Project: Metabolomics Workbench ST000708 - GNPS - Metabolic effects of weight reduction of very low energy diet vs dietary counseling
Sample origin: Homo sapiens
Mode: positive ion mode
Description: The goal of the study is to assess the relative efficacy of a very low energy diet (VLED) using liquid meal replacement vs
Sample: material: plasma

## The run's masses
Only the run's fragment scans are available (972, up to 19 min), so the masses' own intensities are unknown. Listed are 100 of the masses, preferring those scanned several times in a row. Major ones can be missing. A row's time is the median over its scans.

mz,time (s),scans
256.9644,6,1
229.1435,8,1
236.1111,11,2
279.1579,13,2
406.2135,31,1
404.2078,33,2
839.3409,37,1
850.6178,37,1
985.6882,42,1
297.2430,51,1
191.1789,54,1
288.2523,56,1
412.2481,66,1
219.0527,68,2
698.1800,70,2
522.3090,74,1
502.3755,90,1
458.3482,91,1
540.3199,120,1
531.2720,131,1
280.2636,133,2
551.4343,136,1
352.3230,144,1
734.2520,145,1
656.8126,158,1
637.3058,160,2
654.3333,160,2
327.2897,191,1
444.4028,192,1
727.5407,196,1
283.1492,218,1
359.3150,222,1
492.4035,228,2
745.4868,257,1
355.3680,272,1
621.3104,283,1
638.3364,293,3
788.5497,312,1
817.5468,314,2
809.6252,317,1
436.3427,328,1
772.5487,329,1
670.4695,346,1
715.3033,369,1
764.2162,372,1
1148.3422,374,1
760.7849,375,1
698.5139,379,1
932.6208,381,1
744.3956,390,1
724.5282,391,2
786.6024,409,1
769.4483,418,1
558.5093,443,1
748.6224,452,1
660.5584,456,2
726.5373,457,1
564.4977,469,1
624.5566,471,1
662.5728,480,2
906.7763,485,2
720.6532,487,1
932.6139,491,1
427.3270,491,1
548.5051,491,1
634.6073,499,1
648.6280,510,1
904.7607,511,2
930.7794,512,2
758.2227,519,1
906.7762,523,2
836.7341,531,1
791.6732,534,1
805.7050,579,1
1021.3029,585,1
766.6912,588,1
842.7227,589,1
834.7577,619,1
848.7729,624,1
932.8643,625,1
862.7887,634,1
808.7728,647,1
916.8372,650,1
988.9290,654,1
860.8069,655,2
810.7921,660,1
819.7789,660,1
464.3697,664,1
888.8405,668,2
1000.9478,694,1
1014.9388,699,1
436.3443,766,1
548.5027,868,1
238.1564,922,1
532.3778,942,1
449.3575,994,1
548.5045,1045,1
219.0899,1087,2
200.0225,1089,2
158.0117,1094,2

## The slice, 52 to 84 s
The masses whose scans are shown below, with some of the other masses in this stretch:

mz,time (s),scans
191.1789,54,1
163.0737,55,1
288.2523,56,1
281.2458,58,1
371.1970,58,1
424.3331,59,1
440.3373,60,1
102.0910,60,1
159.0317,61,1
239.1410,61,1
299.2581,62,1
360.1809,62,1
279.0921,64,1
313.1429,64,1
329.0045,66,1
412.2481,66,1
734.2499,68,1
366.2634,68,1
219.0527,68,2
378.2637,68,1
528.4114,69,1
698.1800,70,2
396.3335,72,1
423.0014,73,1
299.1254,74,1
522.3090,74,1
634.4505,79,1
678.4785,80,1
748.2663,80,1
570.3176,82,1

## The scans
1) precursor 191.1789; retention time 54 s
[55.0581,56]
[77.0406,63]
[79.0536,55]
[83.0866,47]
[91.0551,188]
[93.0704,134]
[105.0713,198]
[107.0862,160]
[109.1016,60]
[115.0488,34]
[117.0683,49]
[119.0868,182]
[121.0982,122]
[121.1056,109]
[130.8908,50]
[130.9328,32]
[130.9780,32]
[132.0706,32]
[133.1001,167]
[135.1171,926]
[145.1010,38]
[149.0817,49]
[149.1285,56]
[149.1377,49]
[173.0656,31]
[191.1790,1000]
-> The ion is C14H23+. This scan alone may not settle the call. Confidence 0.96.
Annotated peaks:
- m/z 79.0536 C6H7+ (loss of C8H16)
- m/z 83.0866 C6H11+ (loss of C8H12)
- m/z 91.0551 C7H7+ (loss of C7H16)
- m/z 93.0704 C7H9+ (loss of C7H14)
- m/z 107.0862 C8H11+ (loss of C6H12)
- m/z 109.1016 C8H13+ (loss of C6H10)
- m/z 133.1001 C10H13+ (loss of C4H10)
- m/z 135.1171 C10H15+ (loss of C4H8)
- m/z 191.1790 C14H23+ precursor

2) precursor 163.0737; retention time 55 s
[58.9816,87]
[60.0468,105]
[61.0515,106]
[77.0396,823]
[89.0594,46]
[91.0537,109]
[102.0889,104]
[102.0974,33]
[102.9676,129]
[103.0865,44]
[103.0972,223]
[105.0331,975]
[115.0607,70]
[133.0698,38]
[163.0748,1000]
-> Fragments with one fitting formula: 103.0972 C3H11N4+, 91.0537 C7H7+. Candidate ion formulas, none certain: C6H7N6+, score 0.37.

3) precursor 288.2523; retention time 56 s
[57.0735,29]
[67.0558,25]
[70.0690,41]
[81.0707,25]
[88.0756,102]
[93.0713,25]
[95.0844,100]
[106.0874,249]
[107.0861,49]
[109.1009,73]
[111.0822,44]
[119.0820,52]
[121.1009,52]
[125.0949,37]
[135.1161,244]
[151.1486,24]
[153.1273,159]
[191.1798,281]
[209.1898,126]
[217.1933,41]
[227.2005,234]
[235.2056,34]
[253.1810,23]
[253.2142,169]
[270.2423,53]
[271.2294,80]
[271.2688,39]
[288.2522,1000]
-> [M+H]+ of C16H33NO3; a weak lead is Lauryl diethanolamide, CCCCCCCCCCCC(=O)N(CCO)CCO or something close to it. Confidence 0.63. Likely class: Fatty Acyls.
Annotated peaks:
- m/z 81.0707 C6H9+
- m/z 88.0756 C4H10NO+
- m/z 95.0844 C7H11+
- m/z 107.0861 C8H11+
- m/z 109.1009 C8H13+
- m/z 121.1009 C9H13+
- m/z 125.0949 C8H13O+
- m/z 135.1161 C10H15+
- m/z 151.1486 C11H19+
- m/z 153.1273 C10H17O+
- m/z 191.1798 C14H23+
- m/z 209.1898 C14H25O+
- m/z 217.1933 C16H25+
- m/z 227.2005 C14H27O2+ (loss of C2H7NO)
- m/z 235.2056 C16H27O+ (loss of 2 H2O + NH3)
- m/z 253.2142 C16H29O2+ (loss of H2O + NH3)
- m/z 270.2423 C16H32NO2+ (loss of H2O)
- m/z 288.2522 C16H34NO3+ precursor

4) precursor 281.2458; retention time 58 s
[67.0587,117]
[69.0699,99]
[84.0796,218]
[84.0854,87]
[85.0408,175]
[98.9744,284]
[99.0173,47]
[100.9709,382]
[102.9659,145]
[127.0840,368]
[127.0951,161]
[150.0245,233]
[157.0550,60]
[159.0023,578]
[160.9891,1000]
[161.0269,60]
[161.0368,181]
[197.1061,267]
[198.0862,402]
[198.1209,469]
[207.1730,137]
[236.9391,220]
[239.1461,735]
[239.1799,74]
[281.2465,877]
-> Fragments with one fitting formula: 69.0699 C5H9+.

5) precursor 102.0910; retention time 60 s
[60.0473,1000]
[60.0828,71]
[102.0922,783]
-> Ion formula probably C5H12NO+.

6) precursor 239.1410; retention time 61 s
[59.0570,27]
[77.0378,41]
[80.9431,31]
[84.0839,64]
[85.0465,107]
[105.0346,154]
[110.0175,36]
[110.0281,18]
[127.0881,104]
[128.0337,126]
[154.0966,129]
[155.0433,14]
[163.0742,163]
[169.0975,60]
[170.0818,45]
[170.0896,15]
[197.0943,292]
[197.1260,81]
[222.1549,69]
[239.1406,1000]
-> Neutral losses: C3H6 to 197.0943.

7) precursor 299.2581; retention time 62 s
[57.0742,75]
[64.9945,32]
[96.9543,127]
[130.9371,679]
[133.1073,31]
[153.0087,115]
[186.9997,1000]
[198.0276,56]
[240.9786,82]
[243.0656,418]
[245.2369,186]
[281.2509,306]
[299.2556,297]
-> The ion is C18H35O3+. This scan alone may not settle the call. Some main peaks are unassigned, so the spectrum may be mixed.

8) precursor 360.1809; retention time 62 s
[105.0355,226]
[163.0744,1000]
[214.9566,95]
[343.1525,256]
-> [M+NH4]+ of C20H22O5; a weak lead is Di(propylene glycol) dibenzoate, CC(COCC(C)OC(=O)c1ccccc1)OC(=O)c1ccccc1 or something close to it. Confidence 0.58.
Annotated peaks:
- m/z 163.0744 C10H11O2+ (loss of C10H15NO3)
- m/z 343.1525 C20H23O5+ (loss of NH3)
Ranked candidates for C20H22O5 [M+NH4]+:
- Di(propylene glycol) dibenzoate, CC(COCC(C)OC(=O)c1ccccc1)OC(=O)c1ccccc1 (40%)
- 3-(3-benzoyloxypropoxy)propyl benzoate, O=C(OCCCOCCCOC(=O)c1ccccc1)c1ccccc1 (8%)
- 2-(2-benzoyloxypropoxy)propyl benzoate, CC(COC(=O)c1ccccc1)OCC(C)OC(=O)c1ccccc1 (4%)
- 2-(1-benzoyloxypropan-2-yloxy)propyl benzoate, CC(COC(=O)c1ccccc1)OC(C)COC(=O)c1ccccc1 (3%)
- other (45%)

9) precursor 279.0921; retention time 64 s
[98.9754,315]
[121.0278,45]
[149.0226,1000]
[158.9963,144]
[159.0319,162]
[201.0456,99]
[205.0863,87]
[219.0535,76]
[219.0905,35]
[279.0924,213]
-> The ion is C18H16OP+. Some main peaks are unassigned, so the spectrum may be mixed.

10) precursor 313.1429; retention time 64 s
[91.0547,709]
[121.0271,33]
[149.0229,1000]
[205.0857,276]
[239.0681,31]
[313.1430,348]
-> Likely Benzyl butyl phthalate, CCCCOC(=O)c1ccccc1C(=O)OCc1ccccc1 or a close isomer (C19H20O4, [M+H]+). Confidence 0.81. Likely class: Benzene and substituted derivatives.
Annotated peaks:
- m/z 91.0547 C7H7+
- m/z 149.0229 C8H5O3+ (loss of C11H16O)
- m/z 205.0857 C12H13O3+ (loss of C7H8O)
- m/z 313.1430 C19H21O4+ precursor
Ranked candidates for C19H20O4 [M+H]+:
- Benzyl butyl phthalate, CCCCOC(=O)c1ccccc1C(=O)OCc1ccccc1 (45%)
- other (55%)

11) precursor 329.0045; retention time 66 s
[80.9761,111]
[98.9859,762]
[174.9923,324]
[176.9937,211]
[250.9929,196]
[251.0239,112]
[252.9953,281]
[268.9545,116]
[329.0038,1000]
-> Ion formula probably C10H14KN2O4S2+. This scan alone may not settle the call.

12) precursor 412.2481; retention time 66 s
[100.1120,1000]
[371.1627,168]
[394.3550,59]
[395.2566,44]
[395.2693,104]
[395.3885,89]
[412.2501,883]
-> Fragments with one fitting formula: 100.1120 C6H14N+. Candidate ion formulas, none certain: C25H34NO4+, score 0.17.

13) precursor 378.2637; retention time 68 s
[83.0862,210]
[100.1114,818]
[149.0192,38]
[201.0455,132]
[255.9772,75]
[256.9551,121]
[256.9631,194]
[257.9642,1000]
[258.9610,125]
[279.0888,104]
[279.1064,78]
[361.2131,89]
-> Ion C22H36NO4+, likely [M+H]+ of C22H35NO4; structure open.

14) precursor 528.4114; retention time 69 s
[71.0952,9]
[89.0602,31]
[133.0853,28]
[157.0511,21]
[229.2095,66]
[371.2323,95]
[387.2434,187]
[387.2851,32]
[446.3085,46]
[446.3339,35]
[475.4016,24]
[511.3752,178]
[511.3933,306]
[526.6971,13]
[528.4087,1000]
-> The ion is C26H58NO9+. This scan alone may not settle the call.

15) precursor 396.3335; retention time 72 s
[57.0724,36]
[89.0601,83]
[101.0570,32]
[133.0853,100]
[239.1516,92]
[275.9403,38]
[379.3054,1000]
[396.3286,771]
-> [M+NH4]+ of C20H42O6; a weak lead is 2-[2-[2-[2-(2-decoxyethoxy)ethoxy]ethoxy]ethoxy]ethanol, CCCCCCCCCCOCCOCCOCCOCCOCCO or something close to it. Confidence 0.53. Likely class: Organooxygen compounds. This scan alone may not settle the call.
Annotated peaks:
- m/z 89.0601 C4H9O2+
- m/z 133.0853 C6H13O3+
- m/z 379.3054 C20H43O6+ (loss of NH3)
- m/z 396.3286 C20H46NO6+ precursor

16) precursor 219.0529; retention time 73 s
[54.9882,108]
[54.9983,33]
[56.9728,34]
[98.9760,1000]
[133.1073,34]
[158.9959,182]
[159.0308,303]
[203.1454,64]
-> Likely metal adduct ion. Confidence 0.60.

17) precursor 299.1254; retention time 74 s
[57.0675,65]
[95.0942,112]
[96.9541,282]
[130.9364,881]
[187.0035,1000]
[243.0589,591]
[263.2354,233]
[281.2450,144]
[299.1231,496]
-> Ion formula probably C12H28O2PS2+. This scan alone may not settle the call.

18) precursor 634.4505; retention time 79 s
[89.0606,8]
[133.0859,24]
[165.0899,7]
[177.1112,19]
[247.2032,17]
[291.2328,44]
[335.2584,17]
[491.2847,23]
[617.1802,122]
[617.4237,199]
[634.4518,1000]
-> Likely Nonoxynol-9, CCCCCCCCCc1ccc(OCCOCCOCCOCCOCCOCCOCCOCCOCCO)cc1 (C33H60O10, [M+NH4]+). Confidence 0.74. Likely class: Phenol ethers.
Annotated peaks:
- m/z 133.0859 C6H13O3+ (piece *CCOCCOCCO)
- m/z 177.1112 C8H17O4+ (piece *CCOCCOCCOCCO)
- m/z 291.2328 C19H31O2+ (piece *CCOCCOc1ccc(CCCCCCCCC)cc1)
- m/z 335.2584 C21H35O3+ (piece *CCOCCOCCOc1ccc(CCCCCCCCC)cc1)
- m/z 491.2847 C24H43O10+ (piece *c1ccc(OCCOCCOCCOCCOCCOCCOCCOCCOCCO)cc1)
- m/z 617.4237 C33H61O10+ (loss of NH3)
- m/z 634.4518 C33H64NO10+ precursor
Ranked candidates for C33H60O10 [M+NH4]+:
- Nonoxynol-9, CCCCCCCCCc1ccc(OCCOCCOCCOCCOCCOCCOCCOCCOCCO)cc1 (74%)
- CCC(C)CCC(CC)c1ccc(OCCOCCOCCOCCOCCOCCOCCOCCOCCO)cc1 (6%)
- CCC(C)CC(C)(CC)c1ccc(OCCOCCOCCOCCOCCOCCOCCOCCOCCO)cc1 (5%)
- CCCCCCC(C)(C)c1ccc(OCCOCCOCCOCCOCCOCCOCCOCCOCCO)cc1 (4%)
- other (11%)

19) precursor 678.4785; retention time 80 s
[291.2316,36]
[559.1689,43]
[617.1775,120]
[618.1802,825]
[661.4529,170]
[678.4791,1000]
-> Ion formula probably C35H68NO11+.

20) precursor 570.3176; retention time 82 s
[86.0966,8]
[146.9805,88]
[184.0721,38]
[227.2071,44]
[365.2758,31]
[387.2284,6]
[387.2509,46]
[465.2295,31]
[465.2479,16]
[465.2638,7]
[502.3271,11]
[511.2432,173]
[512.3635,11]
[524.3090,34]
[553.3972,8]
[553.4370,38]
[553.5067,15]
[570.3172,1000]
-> Ion formula probably C27H50NNaO8P+.
Annotated peaks:
- m/z 86.0966 C5H12N+
- m/z 146.9805 C2H5NaO4P+
- m/z 511.2432 C24H41NaO8P+ (loss of C3H9N)
- m/z 524.3090 C26H48NNaO6P+ (loss of CH2O2)
- m/z 570.3172 C27H50NNaO8P+ precursor

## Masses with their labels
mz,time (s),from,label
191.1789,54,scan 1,probably C14H23+
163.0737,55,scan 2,unknown
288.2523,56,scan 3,"tentatively Lauryl diethanolamide or an isomer, C16H33NO3 [M+H]+, usually a lab contaminant"
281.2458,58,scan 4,unknown
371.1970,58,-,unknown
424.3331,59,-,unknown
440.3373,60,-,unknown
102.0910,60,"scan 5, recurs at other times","tentatively C5H12NO+ (perhaps background, or a peak's tail)"
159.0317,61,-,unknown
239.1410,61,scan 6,unknown
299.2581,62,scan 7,probably C18H35O3+ (the spectrum may be mixed)
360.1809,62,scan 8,"tentatively Di(propylene glycol) dibenzoate or an isomer, C20H22O5 [M+NH4]+, usually a lab contaminant"
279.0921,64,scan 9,probably C18H16OP+ (the spectrum may be mixed)
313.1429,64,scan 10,"likely Benzyl butyl phthalate or an isomer, C19H20O4 [M+H]+, usually a lab contaminant"
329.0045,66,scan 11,tentatively C10H14KN2O4S2+
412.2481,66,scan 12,unknown
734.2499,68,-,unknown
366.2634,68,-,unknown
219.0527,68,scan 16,probably a metal adduct ion
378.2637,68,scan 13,probably C22H35NO4 [M+H]+
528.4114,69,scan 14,probably C26H58NO9+
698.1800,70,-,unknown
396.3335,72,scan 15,"tentatively 2-[2-[2-[2-(2-decoxyethoxy)ethoxy]ethoxy]ethoxy]ethanol or an isomer, C20H42O6 [M+NH4]+, usually a lab contaminant"
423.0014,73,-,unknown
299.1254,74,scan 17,tentatively C12H28O2PS2+
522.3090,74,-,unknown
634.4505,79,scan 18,"likely Nonoxynol-9, C33H60O10 [M+NH4]+, usually a lab contaminant"
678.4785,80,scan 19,tentatively C35H68NO11+
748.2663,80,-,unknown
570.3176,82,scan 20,tentatively C27H50NNaO8P+